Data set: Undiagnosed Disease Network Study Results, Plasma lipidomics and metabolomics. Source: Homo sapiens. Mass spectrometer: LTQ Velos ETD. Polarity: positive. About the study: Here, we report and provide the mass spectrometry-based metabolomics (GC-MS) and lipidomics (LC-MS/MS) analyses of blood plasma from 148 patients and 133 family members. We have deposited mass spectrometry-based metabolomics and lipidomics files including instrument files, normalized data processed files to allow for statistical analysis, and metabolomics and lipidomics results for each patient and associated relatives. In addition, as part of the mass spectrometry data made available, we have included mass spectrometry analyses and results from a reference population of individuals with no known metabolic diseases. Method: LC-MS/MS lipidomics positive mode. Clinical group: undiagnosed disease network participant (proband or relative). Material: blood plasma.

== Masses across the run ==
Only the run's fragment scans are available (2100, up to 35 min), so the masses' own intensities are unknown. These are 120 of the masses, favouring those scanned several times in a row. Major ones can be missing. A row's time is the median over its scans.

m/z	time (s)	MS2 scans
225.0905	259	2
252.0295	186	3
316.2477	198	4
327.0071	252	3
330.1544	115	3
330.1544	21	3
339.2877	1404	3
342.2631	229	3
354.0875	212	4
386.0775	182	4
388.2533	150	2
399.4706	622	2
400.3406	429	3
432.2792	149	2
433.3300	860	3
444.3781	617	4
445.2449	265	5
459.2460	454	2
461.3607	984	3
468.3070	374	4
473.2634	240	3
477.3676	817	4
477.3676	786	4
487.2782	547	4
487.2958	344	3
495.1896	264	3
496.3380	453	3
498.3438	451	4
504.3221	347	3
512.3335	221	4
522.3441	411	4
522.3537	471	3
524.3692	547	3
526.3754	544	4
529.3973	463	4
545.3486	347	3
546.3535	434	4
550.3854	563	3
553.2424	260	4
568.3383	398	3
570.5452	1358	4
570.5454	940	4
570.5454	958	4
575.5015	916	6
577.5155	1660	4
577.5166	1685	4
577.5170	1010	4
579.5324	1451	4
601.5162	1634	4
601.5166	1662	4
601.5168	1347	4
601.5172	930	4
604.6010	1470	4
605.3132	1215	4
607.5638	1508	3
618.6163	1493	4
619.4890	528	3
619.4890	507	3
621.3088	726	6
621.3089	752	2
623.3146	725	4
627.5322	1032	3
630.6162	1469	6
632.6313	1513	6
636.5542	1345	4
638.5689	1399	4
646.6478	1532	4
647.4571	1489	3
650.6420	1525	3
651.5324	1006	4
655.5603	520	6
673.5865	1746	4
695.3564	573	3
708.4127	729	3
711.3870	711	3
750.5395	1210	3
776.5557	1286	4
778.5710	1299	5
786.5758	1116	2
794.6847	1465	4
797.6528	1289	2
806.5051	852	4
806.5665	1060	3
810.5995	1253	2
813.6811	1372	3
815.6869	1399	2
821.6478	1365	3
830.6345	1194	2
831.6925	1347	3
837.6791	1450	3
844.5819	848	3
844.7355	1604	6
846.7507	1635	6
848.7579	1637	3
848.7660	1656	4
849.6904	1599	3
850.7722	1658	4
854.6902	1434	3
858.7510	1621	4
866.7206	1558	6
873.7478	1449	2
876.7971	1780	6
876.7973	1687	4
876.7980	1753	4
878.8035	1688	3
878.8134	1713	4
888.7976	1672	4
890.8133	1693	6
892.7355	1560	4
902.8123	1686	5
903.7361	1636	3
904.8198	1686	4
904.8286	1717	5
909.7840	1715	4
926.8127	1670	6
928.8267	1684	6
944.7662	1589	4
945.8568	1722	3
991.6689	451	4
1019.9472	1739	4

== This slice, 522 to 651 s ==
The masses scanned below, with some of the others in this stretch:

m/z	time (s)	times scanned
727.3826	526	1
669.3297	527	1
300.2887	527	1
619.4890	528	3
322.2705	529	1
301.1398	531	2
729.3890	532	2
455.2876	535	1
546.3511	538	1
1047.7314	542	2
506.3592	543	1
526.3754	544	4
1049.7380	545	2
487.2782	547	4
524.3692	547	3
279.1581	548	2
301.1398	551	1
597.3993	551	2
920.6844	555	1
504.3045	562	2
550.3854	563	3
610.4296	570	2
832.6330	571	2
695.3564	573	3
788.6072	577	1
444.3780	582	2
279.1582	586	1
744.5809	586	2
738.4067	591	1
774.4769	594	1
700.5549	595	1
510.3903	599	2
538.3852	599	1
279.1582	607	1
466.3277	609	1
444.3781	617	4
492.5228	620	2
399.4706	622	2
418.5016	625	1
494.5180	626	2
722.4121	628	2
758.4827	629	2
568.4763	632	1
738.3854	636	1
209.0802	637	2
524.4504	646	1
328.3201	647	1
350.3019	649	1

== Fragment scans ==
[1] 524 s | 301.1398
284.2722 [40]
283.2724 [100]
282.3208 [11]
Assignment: Ion formula C16H22NaO4+; adduct and structure open. This scan alone may not settle the call. Some main peaks are unassigned, so the spectrum may be mixed.

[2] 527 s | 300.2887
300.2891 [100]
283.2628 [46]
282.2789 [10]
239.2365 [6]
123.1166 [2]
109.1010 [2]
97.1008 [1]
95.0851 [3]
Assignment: Likely Palmitoylethanolamide, CCCCCCCCCCCCCCCC(=O)NCCO or a close isomer (C18H37NO2, [M+H]+). (p = 0.74). Likely class: Organonitrogen compounds.
Peaks: 300.2891: C18H38NO2+ (precursor); 283.2628: C18H35O2+ (NH3 lost); 282.2789: C18H36NO+ (H2O lost); 239.2365: C16H31O+ (C2H7NO lost); 123.1166: C9H15+; 109.1010: C8H13+; 95.0851: C7H11+

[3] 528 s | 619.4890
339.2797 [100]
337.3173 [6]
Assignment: Tentative composition C36H68NaO6+. This scan alone may not settle the call. Some main peaks are unassigned, so the spectrum may be mixed.

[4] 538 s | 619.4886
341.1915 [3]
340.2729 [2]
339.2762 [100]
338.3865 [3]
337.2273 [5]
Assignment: Tentative composition C36H68NaO6+. This scan alone may not settle the call. Some main peaks are unassigned, so the spectrum may be mixed.

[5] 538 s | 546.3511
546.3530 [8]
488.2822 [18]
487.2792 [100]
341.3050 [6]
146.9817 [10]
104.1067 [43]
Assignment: C26H54NO7P, seen as [M+Na]+: LPC 18:0. The spectrum gives chain length, not branching or attachment site. Compound class: lysophosphatidylcholine.
Peaks: 546.3530: C26H54NNaO7P+ (precursor); 487.2792: C23H45NaO7P+ (C3H9N lost); 341.3050: C21H41O3+; 146.9817: C2H5NaO4P+; 104.1067: C5H14NO+

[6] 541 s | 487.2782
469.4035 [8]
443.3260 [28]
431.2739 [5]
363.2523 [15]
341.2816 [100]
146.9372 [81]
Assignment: Ion C23H45NaO7P+, likely [M+Na]+ of C23H45O7P; structure open. (p = 0.84). Likely class: Glycerophospholipids. This scan alone may not settle the call.
Chance of each structure for C23H45O7P [M+Na]+: CCCCCCCCCCCCCCCCCC(=O)OCC(O)COP1(=O)OCCO1 (in silico) (15%); none of these (85%)
Peaks: 363.2523: C22H35O4+

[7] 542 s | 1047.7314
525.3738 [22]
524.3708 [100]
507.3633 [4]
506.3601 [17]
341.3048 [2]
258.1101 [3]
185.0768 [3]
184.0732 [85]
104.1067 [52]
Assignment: Comes out with scan 5, and the two masses fit one molecule, C26H54NO7P, as [M+Na]+ there and [2M+H]+ here. So this ion is probably C52H109N2O14P2+.
Peaks: 184.0732: C5H15NO4P+; 104.1067: C5H14NO+

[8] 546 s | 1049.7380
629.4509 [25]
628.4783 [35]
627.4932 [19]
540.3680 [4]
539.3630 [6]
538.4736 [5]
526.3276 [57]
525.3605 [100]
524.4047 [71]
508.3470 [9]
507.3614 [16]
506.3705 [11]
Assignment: Tentative composition C52H109N2O14P2+. The selected precursor is its M+2 isotope peak.

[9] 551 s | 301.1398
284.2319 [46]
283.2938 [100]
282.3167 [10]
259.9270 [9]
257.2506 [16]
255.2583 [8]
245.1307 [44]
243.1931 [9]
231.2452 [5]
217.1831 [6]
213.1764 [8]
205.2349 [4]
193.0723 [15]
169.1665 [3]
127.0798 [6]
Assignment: Ion formula C16H22NaO4+; adduct and structure open. Another ion of the same compound would help confirm this.

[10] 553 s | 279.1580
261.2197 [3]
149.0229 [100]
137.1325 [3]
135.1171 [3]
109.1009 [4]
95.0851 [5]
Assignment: [M+H]+ of C16H22O4; a weak lead is Dibutyl phthalate, CCCCOC(=O)c1ccccc1C(=O)OCCCC or something close to it. (p = 0.51). Likely class: Benzene and substituted derivatives.
Peaks: 149.0229: C8H5O3+; 109.1009: C8H13+; 95.0851: C7H11+

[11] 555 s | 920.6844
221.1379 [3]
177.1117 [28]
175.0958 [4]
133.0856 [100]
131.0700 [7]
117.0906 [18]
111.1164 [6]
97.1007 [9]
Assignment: Ion C46H98NO16+, likely [M+NH4]+ of C46H94O16; structure open. (p = 0.81).
Chance of each structure for C46H94O16 [M+NH4]+: CCCCCCCCCCCCCCCCOCCOCCOCCOCCOCCOCCOCCOCCOCCOCCOCCOCCOCCOCCOCCO (45%); none of these (55%)
Peaks: 177.1117: C8H17O4+; 175.0958: C8H15O4+; 133.0856: C6H13O3+; 131.0700: C6H11O3+; 117.0906: C6H13O2+; 111.1164: C8H15+; 97.1007: C7H13+

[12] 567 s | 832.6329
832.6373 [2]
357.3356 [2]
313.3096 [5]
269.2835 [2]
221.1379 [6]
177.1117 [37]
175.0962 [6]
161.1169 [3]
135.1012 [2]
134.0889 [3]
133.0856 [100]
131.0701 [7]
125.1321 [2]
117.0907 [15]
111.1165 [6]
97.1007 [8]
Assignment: [M+NH4]+ of C42H86O14; a weak lead is CCCCCCCCCCCCCCCCOCCOCCOCCOCCOCCOCCOCCOCCOCCOCCOCCOCCOCCO or something close to it. (p = 0.56). Likely class: Organooxygen compounds.
Peaks: 832.6373: C42H90NO14+ (precursor); 313.3096: C20H41O2+; 221.1379: C10H21O5+; 177.1117: C8H17O4+; 175.0962: C8H15O4+; 133.0856: C6H13O3+; 131.0701: C6H11O3+; 117.0907: C6H13O2+; 111.1165: C8H15+; 97.1007: C7H13+

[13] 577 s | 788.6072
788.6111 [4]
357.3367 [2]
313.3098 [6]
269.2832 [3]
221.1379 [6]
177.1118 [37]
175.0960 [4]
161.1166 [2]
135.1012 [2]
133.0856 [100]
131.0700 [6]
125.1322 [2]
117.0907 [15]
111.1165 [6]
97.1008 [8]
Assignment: [M+NH4]+ of C40H82O13; a weak lead is CCCCCCCCCCCCCCCCOCCOCCOCCOCCOCCOCCOCCOCCOCCOCCOCCOCCO or something close to it. (p = 0.58).
Peaks: 788.6111: C40H86NO13+ (precursor); 313.3098: C20H41O2+; 221.1379: C10H21O5+; 177.1118: C8H17O4+; 175.0960: C8H15O4+; 133.0856: C6H13O3+; 131.0700: C6H11O3+; 117.0907: C6H13O2+; 111.1165: C8H15+; 97.1008: C7H13+

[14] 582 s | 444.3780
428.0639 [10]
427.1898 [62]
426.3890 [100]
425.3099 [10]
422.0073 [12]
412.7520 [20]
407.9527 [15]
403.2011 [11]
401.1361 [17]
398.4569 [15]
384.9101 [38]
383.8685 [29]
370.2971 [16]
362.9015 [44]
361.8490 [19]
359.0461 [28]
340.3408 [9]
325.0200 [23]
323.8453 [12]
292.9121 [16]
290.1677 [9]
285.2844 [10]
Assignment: Reads as siloxane background ion. This scan alone may not settle the call. (p = 0.93)

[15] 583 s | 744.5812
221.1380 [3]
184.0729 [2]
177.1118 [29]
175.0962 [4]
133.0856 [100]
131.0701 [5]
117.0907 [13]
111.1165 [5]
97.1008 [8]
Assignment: [M+NH4]+ of C38H78O12; a weak lead is CCCCCCCCCCCCCCCCOCCOCCOCCOCCOCCOCCOCCOCCOCCOCCOCCO or something close to it. (p = 0.62). Likely class: Organooxygen compounds.
Peaks: 177.1118: C8H17O4+; 133.0856: C6H13O3+; 131.0701: C6H11O3+; 117.0907: C6H13O2+; 111.1165: C8H15+; 97.1008: C7H13+

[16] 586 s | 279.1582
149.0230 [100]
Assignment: Ion C16H23O4+, likely [M+H]+ of C16H22O4; structure open. (p = 0.86). Likely class: Benzene and substituted derivatives.
Chance of each structure for C16H22O4 [M+H]+: Diisobutyl phthalate, CC(C)COC(=O)c1ccccc1C(=O)OCC(C)C (29%); Dibutyl phthalate, CCCCOC(=O)c1ccccc1C(=O)OCCCC (9%); Octyl hydrogen phthalate, CCCCCCCCOC(=O)c1ccccc1C(=O)O (7%); none of these (55%)
Peaks: 149.0230: C8H5O3+

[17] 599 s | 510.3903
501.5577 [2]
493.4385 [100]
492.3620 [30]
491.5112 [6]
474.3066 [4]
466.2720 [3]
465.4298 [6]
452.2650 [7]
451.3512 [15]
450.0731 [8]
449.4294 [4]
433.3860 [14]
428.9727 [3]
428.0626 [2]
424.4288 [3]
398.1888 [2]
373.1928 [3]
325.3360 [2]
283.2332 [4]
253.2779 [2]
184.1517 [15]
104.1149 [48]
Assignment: Tentative composition C26H57NO6P+. Some main peaks are unassigned, so the spectrum may be mixed.

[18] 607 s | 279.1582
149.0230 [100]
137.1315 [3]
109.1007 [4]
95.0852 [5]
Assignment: [M+H]+ of C16H22O4; a weak lead is Dibutyl phthalate, CCCCOC(=O)c1ccccc1C(=O)OCCCC or something close to it. (p = 0.52). Likely class: Benzene and substituted derivatives.
Peaks: 149.0230: C8H5O3+; 95.0852: C7H11+

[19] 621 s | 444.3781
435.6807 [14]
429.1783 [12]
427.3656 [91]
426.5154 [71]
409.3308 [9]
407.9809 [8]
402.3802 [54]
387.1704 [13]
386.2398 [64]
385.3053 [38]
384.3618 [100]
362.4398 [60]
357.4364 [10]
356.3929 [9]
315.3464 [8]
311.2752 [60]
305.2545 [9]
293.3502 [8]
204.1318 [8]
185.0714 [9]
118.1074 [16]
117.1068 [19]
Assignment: Reads as siloxane background ion. This scan alone may not settle the call. (p = 0.93)

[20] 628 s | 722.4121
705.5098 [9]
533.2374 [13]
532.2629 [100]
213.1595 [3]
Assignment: Tentative composition C42H57N3NaO6+. This scan alone may not settle the call.

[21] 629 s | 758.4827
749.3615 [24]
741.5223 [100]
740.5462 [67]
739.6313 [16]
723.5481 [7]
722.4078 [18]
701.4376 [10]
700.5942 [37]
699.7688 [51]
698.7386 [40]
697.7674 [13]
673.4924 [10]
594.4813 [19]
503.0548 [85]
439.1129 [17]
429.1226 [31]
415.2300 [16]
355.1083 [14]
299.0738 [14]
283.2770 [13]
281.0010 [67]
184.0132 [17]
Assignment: Tentative composition C44H64N5O6+. Another ion of the same compound would help confirm this.

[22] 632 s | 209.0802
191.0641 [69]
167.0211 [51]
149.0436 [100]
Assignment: Tentative composition C11H13O4+. Some main peaks are unassigned, so the spectrum may be mixed.

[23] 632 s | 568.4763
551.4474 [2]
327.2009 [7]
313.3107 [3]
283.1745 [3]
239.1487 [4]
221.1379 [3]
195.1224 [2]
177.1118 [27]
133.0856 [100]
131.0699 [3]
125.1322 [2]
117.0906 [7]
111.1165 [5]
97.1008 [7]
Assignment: [M+NH4]+ of C30H62O8; a weak lead is CCCCCCCCCCCCCCCCOCCOCCOCCOCCOCCOCCOCCO or something close to it. (p = 0.64). Likely class: Organooxygen compounds.
Peaks: 327.2009: C14H31O8+; 117.0906: C6H13O2+; 111.1165: C8H15+; 97.1008: C7H13+

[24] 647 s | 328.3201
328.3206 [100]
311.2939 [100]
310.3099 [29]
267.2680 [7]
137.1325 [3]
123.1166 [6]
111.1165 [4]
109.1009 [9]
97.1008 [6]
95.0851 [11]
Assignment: Likely NAE 18:0, CCCCCCCCCCCCCCCCCC(=O)NCCO or a close isomer (C20H41NO2, [M+H]+). (p = 0.70). Likely class: Organonitrogen compounds.
Peaks: 328.3206: C20H42NO2+ (precursor); 311.2939: C20H39O2+ (NH3 lost); 310.3099: C20H40NO+ (H2O lost); 267.2680: C18H35O+ (C2H7NO lost); 123.1166: C9H15+; 109.1009: C8H13+; 97.1008: C7H13+; 95.0851: C7H11+

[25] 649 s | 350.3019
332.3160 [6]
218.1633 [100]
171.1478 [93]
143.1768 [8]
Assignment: Appears at about the same time as scan 24, and the two masses fit one molecule, C20H41NO2, as [M+H]+ there and [M+Na]+ here. [M+Na]+ of C20H41NO2; a weak lead is NAE 18:0, CCCCCCCCCCCCCCCCCC(=O)NCCO or something close to it. (p = 0.66) Likely class: Organonitrogen compounds. Another ion of the same compound would help confirm this.

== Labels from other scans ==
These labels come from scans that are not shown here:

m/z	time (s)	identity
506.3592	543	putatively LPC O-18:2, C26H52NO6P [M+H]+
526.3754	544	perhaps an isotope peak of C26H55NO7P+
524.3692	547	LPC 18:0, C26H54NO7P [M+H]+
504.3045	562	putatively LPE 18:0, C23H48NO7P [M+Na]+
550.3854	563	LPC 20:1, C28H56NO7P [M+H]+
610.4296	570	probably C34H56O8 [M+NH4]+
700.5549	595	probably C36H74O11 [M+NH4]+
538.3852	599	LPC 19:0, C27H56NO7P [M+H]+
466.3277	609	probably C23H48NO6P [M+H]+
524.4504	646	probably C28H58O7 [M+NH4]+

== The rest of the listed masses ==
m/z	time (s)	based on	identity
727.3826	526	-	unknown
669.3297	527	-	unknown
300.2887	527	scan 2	likely Palmitoylethanolamide or an isomer, C18H37NO2 [M+H]+
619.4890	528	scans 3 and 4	tentatively C36H68NaO6+ (the spectrum may be mixed)
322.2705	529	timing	probably [M+Na]+ of the molecule that gives 300.2887 (likely Palmitoylethanolamide or an isomer)
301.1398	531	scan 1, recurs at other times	probably C16H22NaO4+ (the spectrum may be mixed) (perhaps background, or a peak's tail)
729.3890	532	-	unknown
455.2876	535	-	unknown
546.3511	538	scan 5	putatively LPC 18:0, C26H54NO7P [M+Na]+
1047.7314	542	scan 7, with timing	probably [2M+H]+ of the molecule that gives 546.3511 (putatively LPC 18:0)
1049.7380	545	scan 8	perhaps an isotope peak of C52H109N2O14P2+
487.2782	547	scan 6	probably C23H45O7P [M+Na]+
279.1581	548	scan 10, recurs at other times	tentatively Dibutyl phthalate or an isomer, C16H22O4 [M+H]+, usually a lab contaminant (perhaps background, or a peak's tail)
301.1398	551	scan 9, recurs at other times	probably C16H22NaO4+ (perhaps background, or a peak's tail)
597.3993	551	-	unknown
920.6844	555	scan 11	probably C46H94O16 [M+NH4]+
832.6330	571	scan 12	tentatively CCCCCCCCCCCCCCCCOCCOCCOCCOCCOCCOCCOCCOCCOCCOCCOCCOCCOCCO or an isomer, C42H86O14 [M+NH4]+, usually a lab contaminant
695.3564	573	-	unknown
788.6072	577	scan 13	tentatively CCCCCCCCCCCCCCCCOCCOCCOCCOCCOCCOCCOCCOCCOCCOCCOCCOCCO or an isomer, C40H82O13 [M+NH4]+, usually a lab contaminant
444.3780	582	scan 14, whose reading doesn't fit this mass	unknown
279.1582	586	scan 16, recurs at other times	probably C16H22O4 [M+H]+ (perhaps background, or a peak's tail)
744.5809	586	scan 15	tentatively CCCCCCCCCCCCCCCCOCCOCCOCCOCCOCCOCCOCCOCCOCCOCCOCCO or an isomer, C38H78O12 [M+NH4]+, usually a lab contaminant
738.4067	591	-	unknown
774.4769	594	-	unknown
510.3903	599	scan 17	tentatively C26H57NO6P+ (the spectrum may be mixed)
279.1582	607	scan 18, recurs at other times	tentatively Dibutyl phthalate or an isomer, C16H22O4 [M+H]+, usually a lab contaminant (perhaps background, or a peak's tail)
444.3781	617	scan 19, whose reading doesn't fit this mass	unknown
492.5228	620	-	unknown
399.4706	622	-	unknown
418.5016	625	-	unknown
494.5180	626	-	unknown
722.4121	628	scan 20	tentatively C42H57N3NaO6+
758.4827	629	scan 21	tentatively C44H64N5O6+
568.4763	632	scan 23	tentatively CCCCCCCCCCCCCCCCOCCOCCOCCOCCOCCOCCOCCO or an isomer, C30H62O8 [M+NH4]+, usually a lab contaminant
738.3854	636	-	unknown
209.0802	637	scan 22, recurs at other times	tentatively C11H13O4+ (the spectrum may be mixed) (perhaps background, or a peak's tail)
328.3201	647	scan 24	likely NAE 18:0 or an isomer, C20H41NO2 [M+H]+
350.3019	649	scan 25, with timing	probably [M+Na]+ of the molecule that gives 328.3201 (likely NAE 18:0 or an isomer)

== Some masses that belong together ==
- At 527 s, 2 masses probably come from one molecule, likely Palmitoylethanolamide or an isomer (C18H37NO2): 300.2887 [M+H]+ and 322.2705 [M+Na]+.
- At 538 s, 2 masses probably come from one molecule, putatively LPC 18:0 (C26H54NO7P): 546.3511 [M+Na]+ and 1047.7314 [2M+H]+.
- At 647 s, 2 masses probably come from one molecule, likely NAE 18:0 or an isomer (C20H41NO2): 328.3201 [M+H]+ and 350.3019 [M+Na]+.